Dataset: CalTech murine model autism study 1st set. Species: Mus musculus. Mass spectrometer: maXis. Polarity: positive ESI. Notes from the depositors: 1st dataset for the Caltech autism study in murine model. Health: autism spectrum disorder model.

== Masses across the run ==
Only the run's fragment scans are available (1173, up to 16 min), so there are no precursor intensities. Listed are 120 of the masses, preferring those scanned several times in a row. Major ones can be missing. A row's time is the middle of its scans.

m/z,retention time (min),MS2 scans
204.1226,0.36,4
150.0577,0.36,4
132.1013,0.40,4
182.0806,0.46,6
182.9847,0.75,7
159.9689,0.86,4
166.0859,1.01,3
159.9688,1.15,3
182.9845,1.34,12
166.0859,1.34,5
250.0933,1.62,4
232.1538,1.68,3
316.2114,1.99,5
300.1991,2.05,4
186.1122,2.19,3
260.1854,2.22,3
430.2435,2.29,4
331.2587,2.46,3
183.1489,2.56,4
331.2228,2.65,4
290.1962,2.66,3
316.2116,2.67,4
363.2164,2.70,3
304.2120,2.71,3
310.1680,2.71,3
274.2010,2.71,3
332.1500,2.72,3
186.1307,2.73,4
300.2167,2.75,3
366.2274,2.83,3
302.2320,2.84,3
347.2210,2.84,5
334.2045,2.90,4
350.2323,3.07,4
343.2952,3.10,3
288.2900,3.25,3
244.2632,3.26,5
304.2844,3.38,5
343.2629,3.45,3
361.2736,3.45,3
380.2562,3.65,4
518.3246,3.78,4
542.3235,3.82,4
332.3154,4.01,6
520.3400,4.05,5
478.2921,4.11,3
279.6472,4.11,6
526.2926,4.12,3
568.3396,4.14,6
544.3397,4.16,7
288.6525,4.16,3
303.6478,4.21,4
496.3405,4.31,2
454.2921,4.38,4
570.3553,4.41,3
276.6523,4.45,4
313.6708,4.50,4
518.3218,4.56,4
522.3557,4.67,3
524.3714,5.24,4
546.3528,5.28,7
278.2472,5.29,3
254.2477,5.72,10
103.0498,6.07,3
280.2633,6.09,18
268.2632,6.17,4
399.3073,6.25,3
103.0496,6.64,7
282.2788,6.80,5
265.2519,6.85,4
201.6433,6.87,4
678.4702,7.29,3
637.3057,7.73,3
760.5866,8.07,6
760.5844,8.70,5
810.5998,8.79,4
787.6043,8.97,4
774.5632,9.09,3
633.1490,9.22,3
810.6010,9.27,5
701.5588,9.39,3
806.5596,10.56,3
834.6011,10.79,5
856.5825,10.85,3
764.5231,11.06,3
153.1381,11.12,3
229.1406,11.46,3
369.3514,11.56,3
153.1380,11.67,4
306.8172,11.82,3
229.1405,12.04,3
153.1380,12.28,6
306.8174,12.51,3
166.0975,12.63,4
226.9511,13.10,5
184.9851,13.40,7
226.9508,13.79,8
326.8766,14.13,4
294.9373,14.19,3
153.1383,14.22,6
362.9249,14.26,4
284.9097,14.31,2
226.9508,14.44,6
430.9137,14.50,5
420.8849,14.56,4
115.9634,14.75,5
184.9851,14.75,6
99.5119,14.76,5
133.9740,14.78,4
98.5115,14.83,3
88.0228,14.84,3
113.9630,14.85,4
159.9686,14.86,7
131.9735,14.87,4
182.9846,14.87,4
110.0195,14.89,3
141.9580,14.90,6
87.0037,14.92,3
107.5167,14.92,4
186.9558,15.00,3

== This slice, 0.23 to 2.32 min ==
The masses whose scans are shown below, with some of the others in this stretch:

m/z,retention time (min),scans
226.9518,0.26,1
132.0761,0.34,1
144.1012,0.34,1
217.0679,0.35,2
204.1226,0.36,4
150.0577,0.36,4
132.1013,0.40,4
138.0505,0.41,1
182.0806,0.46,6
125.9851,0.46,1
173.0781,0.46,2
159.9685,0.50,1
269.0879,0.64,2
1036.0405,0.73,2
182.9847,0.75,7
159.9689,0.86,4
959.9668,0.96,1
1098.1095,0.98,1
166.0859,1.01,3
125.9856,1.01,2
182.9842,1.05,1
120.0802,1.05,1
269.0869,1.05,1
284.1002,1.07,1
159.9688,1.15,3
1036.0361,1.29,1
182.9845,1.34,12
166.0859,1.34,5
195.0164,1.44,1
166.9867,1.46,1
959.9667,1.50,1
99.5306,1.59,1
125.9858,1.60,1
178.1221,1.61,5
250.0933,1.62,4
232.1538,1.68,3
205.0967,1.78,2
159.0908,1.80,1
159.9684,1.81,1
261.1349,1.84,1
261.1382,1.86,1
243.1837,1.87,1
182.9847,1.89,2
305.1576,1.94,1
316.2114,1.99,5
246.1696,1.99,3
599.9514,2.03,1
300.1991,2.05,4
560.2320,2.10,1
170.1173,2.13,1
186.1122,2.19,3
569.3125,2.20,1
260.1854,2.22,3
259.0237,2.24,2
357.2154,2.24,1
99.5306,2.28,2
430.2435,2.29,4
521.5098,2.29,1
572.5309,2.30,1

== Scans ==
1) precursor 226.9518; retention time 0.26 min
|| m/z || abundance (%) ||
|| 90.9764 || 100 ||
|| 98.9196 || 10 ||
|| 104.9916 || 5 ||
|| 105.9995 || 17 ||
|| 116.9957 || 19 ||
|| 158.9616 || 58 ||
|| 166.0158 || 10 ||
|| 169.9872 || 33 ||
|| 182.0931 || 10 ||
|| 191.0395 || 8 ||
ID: Reads as salt cluster ion. A better scan would help confirm this.

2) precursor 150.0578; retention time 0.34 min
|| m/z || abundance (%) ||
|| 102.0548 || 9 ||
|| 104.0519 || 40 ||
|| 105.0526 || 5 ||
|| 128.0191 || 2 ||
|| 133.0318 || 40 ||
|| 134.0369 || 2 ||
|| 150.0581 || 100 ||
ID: [M+H]+ of C5H11NO2S, probably Methionine, CSCCC(N)C(=O)O. Likely class: Carboxylic acids and derivatives. A better scan would help confirm this.
Candidates for C5H11NO2S [M+H]+, with the chance of each:
- Methionine, CSCCC(N)C(=O)O 0.84
- other 0.16
Assigned peaks:
- m/z 150.0581 precursor
- m/z 133.0318 C5H9O2S+ (loss of NH3)
- m/z 104.0519 C4H10NS+ (loss of CH2O2)
- m/z 102.0548 C4H8NO2+ (loss of CH4S)

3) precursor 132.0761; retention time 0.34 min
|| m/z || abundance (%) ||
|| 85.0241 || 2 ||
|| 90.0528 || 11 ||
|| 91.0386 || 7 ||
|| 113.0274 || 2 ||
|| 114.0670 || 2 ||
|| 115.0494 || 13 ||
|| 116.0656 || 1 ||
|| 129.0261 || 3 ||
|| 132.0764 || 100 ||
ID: Ion formula C4H10N3O2+; adduct and structure open. A better scan would help confirm this.

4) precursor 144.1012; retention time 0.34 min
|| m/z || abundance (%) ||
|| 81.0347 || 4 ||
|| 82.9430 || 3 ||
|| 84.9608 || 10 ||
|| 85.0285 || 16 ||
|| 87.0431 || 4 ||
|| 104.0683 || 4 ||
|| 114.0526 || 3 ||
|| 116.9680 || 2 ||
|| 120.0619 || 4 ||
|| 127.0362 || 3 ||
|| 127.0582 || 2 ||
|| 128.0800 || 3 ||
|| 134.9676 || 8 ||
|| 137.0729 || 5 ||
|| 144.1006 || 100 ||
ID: Tentative composition C7H14NO2+.

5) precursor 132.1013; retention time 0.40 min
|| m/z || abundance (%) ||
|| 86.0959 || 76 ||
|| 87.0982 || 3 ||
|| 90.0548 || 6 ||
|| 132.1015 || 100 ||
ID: Likely formula C6H13NO2 ([M+H]+, ion C6H14NO2+). Likely class: Carboxylic acids and derivatives.
Candidates for C6H13NO2 [M+H]+, with the chance of each:
- 2-(propylamino)propanoic acid, CCCNC(C)C(=O)O 0.06
- Leucine, CC(C)CC(N)C(=O)O 0.06
- other 0.88
Assigned peaks:
- m/z 132.1015 precursor
- m/z 90.0548 C3H8NO2+ (loss of C3H6)
- m/z 86.0959 C5H12N+ (loss of CH2O2)

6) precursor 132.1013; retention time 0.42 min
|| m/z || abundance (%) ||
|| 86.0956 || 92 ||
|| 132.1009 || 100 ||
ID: Likely formula C6H13NO2 ([M+H]+, ion C6H14NO2+). Likely class: Carboxylic acids and derivatives.
Candidates for C6H13NO2 [M+H]+, with the chance of each:
- 2-(propylamino)propanoic acid, CCCNC(C)C(=O)O 0.06
- Leucine, CC(C)CC(N)C(=O)O 0.06
- other 0.88
Assigned peaks:
- m/z 132.1009 precursor
- m/z 86.0956 C5H12N+ (loss of CH2O2)

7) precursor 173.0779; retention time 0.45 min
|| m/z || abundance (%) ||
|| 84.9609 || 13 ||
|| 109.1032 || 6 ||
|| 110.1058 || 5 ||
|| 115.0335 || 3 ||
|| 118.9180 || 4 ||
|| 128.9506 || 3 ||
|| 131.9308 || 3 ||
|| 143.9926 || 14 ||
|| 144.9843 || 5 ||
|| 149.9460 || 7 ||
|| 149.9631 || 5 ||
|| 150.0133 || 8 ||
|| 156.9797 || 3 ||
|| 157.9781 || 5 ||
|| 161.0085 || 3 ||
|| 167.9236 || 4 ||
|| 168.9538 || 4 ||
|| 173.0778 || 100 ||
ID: Reads as inorganic or metal-containing ion. A better scan would help confirm this.

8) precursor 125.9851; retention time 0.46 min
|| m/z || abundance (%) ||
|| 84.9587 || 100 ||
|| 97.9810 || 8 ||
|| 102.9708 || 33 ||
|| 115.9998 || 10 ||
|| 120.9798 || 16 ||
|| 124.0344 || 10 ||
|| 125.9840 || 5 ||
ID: Reads as calcium adduct ion (CaC3H4NO2+).

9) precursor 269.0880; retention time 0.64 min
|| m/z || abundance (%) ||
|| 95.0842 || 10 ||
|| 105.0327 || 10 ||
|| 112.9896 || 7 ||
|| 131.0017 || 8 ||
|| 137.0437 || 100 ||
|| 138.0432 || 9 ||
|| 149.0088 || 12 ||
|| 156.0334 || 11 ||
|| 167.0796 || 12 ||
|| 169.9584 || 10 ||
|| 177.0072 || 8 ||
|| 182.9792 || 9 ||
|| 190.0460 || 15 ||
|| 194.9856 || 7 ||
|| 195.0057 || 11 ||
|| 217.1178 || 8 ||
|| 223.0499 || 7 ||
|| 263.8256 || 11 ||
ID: Likely formula C10H12N4O5 ([M+H]+, ion C10H13N4O5+).
Candidates for C10H12N4O5 [M+H]+, with the chance of each:
- Allopurinol riboside, OCC1OC(n2ncc3c(O)ncnc32)C(O)C1O 0.10
- Inosine, O=c1nc[nH]c2c1ncn2C1OC(CO)C(O)C1O 0.07
- other 0.83
Assigned peaks:
- m/z 190.0460 C5H8N3O5+ (loss of C5H5N)
- m/z 137.0437 C4H9O5+
- m/z 105.0327 C7H5O+
- m/z 95.0842 C7H11+

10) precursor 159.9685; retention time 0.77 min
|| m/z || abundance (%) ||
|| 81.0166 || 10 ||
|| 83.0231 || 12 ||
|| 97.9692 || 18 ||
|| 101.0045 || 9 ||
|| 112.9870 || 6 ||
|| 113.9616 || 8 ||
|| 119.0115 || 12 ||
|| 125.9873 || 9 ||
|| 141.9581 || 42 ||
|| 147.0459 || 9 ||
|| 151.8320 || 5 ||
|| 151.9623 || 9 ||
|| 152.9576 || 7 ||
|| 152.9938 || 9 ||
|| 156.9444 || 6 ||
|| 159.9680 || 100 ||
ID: Tentative composition C4H2NO4S+. A better scan would help confirm this.

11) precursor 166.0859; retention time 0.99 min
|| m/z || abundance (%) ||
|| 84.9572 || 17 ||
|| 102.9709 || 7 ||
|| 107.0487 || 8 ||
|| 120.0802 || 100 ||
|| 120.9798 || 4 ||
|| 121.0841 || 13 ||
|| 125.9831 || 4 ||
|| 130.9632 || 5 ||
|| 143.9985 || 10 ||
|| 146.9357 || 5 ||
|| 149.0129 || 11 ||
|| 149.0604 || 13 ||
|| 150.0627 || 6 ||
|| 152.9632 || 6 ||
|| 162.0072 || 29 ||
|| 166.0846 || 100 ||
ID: Likely formula C9H11NO2 ([M+H]+, ion C9H12NO2+).
Candidates, with the chance of each:
- Cinnamic acid, O=C(O)C=Cc1ccccc1 as [M+NH4]+ 0.18
- Phenylalanine, NC(Cc1ccccc1)C(=O)O as [M+H]+ 0.05
- other 0.77
Assigned peaks:
- m/z 166.0846 precursor
- m/z 149.0604 C9H9O2+ (loss of NH3)
- m/z 120.0802 C8H10N+ (loss of CH2O2)
- m/z 107.0487 C7H7O+ (loss of C2H5NO)

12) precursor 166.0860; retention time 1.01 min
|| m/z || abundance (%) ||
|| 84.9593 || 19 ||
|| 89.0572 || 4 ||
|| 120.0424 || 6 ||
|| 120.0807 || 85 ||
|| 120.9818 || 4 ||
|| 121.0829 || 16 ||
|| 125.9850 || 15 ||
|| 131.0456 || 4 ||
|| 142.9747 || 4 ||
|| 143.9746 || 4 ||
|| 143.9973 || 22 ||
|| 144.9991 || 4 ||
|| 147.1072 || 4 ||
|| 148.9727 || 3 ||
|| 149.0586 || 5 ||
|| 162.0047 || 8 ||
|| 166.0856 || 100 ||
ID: Likely formula C9H11NO2 ([M+H]+, ion C9H12NO2+). A better scan would help confirm this.
Candidates, with the chance of each:
- Cinnamic acid, O=C(O)C=Cc1ccccc1 as [M+NH4]+ 0.16
- Phenylalanine, NC(Cc1ccccc1)C(=O)O as [M+H]+ 0.04
- other 0.80
Assigned peaks:
- m/z 166.0856 precursor
- m/z 149.0586 C9H9O2+ (loss of NH3)
- m/z 120.0807 C8H10N+ (loss of CH2O2)

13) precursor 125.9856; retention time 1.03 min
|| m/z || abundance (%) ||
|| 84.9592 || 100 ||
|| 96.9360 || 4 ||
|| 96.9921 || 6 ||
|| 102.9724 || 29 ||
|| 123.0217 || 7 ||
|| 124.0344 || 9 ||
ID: Reads as calcium adduct ion (CaC3H4NO2+).

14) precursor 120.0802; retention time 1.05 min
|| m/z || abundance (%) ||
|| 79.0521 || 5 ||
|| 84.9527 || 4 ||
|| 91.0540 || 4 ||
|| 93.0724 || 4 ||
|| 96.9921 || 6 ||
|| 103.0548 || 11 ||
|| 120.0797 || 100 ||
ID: Ion formula C8H10N+; adduct and structure open.

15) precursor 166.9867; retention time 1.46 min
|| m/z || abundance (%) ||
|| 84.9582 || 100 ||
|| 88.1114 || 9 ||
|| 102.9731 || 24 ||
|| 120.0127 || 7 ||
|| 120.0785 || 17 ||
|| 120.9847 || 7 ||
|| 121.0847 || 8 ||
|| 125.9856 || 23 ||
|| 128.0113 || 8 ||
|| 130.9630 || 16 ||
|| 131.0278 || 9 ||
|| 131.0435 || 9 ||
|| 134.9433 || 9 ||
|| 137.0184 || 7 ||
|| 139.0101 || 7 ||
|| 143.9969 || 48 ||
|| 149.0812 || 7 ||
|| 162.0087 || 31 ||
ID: Reads as inorganic or metal-containing ion.

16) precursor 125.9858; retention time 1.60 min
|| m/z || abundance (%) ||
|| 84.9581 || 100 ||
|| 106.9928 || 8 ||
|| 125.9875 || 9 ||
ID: Reads as calcium adduct ion (CaC3H4NO2+).

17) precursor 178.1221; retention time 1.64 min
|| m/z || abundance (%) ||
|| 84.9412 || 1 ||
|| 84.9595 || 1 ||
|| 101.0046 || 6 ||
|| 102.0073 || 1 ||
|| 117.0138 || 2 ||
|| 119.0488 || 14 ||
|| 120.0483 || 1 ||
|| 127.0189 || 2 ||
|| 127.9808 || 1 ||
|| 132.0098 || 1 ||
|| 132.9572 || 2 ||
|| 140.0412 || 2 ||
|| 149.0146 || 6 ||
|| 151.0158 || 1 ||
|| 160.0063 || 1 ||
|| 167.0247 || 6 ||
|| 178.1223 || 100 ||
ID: Tentative composition C11H16NO+.

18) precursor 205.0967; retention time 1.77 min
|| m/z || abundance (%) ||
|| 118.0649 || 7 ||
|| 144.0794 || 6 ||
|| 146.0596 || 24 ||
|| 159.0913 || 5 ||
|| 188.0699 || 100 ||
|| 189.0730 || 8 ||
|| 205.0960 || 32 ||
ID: Level 2: Tryptophan | C11H12N2O2 | [M+H]+ | NC(Cc1c[nH]c2ccccc12)C(=O)O Ambiguous: O=C(O)CNCc1c[nH]c2ccccc12 fits too. Belongs to Organoheterocyclic compounds / Indoles and derivatives.
Assigned peaks:
- m/z 205.0960 precursor
- m/z 188.0699 C11H10NO2+ (loss of NH3)
- m/z 159.0913 C10H11N2+ (loss of CH2O2)
- m/z 146.0596 C9H8NO+ (loss of C2H5NO)
- m/z 144.0794 C10H10N+ (loss of CH3NO2)
- m/z 118.0649 C8H8N+ (loss of C3H5NO2)

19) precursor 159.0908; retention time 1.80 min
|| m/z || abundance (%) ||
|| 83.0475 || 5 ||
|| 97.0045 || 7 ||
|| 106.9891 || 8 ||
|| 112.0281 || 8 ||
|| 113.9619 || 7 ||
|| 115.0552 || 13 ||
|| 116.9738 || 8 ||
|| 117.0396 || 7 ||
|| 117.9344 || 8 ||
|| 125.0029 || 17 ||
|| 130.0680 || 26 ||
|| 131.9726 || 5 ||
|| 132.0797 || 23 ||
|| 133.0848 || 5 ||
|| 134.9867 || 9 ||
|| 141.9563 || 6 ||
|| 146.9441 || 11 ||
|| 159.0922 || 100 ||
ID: Ion formula C10H11N2+; adduct and structure open. A better scan would help confirm this.

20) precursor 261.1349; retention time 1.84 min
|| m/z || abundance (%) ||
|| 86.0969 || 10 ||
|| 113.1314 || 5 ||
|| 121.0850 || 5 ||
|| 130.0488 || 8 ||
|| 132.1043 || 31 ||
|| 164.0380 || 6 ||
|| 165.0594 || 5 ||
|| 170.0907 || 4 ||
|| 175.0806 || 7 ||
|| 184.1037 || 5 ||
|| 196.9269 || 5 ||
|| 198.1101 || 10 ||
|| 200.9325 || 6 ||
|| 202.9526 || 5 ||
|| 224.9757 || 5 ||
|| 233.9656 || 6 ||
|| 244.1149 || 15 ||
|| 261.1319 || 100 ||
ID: Low-mass fragments fit 113.1314 C8H17+, 86.0969 C5H12N+. Possible markers: 86.0969 (leucine or isoleucine immonium).

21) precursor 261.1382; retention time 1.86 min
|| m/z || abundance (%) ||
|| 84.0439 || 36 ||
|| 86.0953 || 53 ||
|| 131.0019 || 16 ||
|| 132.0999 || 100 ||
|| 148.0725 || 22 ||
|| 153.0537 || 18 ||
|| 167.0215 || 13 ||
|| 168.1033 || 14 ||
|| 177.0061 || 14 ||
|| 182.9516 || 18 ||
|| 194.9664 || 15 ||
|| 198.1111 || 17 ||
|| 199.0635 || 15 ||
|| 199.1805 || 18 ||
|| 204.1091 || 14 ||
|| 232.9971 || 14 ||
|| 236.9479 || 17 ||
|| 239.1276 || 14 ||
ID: Low-mass fragments fit 86.0953 C5H12N+, 84.0439 C4H6NO+. Possible markers: 86.0953 (leucine or isoleucine immonium), 84.0439 (glutamate or glutamine fragment).

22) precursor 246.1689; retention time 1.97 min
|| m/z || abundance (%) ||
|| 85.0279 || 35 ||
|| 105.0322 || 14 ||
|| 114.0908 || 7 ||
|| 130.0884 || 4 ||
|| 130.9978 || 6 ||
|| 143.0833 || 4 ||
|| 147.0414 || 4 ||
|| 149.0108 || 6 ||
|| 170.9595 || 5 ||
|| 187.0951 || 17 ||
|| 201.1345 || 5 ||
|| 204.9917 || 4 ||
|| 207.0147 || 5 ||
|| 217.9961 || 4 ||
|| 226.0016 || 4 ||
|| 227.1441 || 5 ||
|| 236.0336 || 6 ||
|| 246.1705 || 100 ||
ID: Ion formula C12H24NO4+; adduct and structure open.
Assigned peaks:
- m/z 246.1705 precursor
- m/z 187.0951 C9H15O4+ (loss of C3H9N)
- m/z 114.0908 C6H12NO+
- m/z 105.0322 C7H5O+
- m/z 85.0279 C4H5O2+

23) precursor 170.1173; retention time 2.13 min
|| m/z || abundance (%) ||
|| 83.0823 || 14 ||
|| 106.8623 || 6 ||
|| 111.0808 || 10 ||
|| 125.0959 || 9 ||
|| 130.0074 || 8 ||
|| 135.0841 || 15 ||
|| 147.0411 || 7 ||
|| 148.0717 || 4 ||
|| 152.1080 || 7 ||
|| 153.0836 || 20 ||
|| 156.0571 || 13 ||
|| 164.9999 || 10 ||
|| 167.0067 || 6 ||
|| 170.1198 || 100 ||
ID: Precursor loses CH3NO to 125.0959. Low-mass fragments fit 111.0808 C7H11O+.

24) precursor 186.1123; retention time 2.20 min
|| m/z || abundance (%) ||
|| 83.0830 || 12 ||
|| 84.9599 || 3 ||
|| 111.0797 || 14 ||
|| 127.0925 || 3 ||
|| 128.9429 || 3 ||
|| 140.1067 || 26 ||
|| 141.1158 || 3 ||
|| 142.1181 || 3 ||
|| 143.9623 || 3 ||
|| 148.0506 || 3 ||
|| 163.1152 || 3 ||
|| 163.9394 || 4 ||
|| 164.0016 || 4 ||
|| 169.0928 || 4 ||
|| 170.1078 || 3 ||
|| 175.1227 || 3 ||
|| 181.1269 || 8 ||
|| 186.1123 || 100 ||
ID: Likely formula C9H15NO3 ([M+H]+, ion C9H16NO3+).

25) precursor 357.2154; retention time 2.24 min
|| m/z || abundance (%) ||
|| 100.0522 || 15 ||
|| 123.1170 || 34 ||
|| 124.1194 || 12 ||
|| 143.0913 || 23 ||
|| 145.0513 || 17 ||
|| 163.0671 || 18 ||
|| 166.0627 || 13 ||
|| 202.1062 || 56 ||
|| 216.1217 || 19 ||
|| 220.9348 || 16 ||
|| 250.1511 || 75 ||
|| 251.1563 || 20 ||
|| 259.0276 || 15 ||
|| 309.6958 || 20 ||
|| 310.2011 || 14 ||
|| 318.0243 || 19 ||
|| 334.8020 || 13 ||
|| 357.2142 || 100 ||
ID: Low-mass fragments fit 143.0913 C5H11N4O+, 123.1170 C9H15+.

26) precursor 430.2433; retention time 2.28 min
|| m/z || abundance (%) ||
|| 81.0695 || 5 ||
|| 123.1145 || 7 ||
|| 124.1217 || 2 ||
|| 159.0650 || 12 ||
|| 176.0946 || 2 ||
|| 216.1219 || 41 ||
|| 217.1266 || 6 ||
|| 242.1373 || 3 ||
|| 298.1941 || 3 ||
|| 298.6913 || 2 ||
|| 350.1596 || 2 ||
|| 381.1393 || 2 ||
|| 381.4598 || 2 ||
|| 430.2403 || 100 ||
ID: Tentative composition C21H36NO8+. A better scan would help confirm this.
Assigned peaks:
- m/z 430.2403 precursor
- m/z 350.1596 C18H24NO6+
- m/z 242.1373 C12H20NO4+
- m/z 216.1219 C10H18NO4+
- m/z 159.0650 C7H11O4+
- m/z 81.0695 C6H9+

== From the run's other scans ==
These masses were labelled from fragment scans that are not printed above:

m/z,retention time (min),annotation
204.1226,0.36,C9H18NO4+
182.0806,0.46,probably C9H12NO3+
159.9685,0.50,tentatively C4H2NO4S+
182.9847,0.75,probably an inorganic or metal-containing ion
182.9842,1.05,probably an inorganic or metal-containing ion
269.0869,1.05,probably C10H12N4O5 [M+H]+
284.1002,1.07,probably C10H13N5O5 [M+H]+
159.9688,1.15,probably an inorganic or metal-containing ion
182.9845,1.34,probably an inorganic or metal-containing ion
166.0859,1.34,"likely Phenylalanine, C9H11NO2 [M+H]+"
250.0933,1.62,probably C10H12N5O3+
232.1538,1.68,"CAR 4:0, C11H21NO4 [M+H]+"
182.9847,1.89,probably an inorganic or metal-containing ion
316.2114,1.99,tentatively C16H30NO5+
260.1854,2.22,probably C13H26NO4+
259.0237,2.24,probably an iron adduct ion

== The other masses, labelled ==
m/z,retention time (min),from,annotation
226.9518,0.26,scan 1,probably a salt cluster ion
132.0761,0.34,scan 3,probably C4H10N3O2+
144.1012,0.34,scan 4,tentatively C7H14NO2+
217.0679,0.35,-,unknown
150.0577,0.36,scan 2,"likely Methionine, C5H11NO2S [M+H]+"
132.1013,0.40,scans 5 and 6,probably C6H13NO2 [M+H]+
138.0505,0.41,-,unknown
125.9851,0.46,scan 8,probably a calcium adduct ion
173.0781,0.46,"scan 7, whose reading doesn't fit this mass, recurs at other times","unknown (perhaps background, or a peak's tail)"
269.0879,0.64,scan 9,probably C10H12N4O5 [M+H]+
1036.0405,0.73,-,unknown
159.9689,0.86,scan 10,tentatively C4H2NO4S+
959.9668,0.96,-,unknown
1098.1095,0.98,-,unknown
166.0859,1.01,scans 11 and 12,probably C9H11NO2 [M+H]+
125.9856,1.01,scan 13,probably a calcium adduct ion
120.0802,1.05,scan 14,probably C8H10N+
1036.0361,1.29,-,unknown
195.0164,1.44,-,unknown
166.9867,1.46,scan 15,probably an inorganic or metal-containing ion
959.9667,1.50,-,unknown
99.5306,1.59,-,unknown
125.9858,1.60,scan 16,probably a calcium adduct ion
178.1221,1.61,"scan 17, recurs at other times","tentatively C11H16NO+ (perhaps background, or a peak's tail)"
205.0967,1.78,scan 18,"putatively Tryptophan or an isomer, C11H12N2O2 [M+H]+"
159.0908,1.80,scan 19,probably C10H11N2+
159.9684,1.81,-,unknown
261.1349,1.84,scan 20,unknown
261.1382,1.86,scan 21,unknown
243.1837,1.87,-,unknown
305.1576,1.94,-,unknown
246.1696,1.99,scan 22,C12H24NO4+
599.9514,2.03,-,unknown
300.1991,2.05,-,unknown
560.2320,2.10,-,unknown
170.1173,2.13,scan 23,unknown
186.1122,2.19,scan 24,probably C9H15NO3 [M+H]+
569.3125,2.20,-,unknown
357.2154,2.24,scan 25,unknown
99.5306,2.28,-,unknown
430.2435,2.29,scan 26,tentatively C21H36NO8+
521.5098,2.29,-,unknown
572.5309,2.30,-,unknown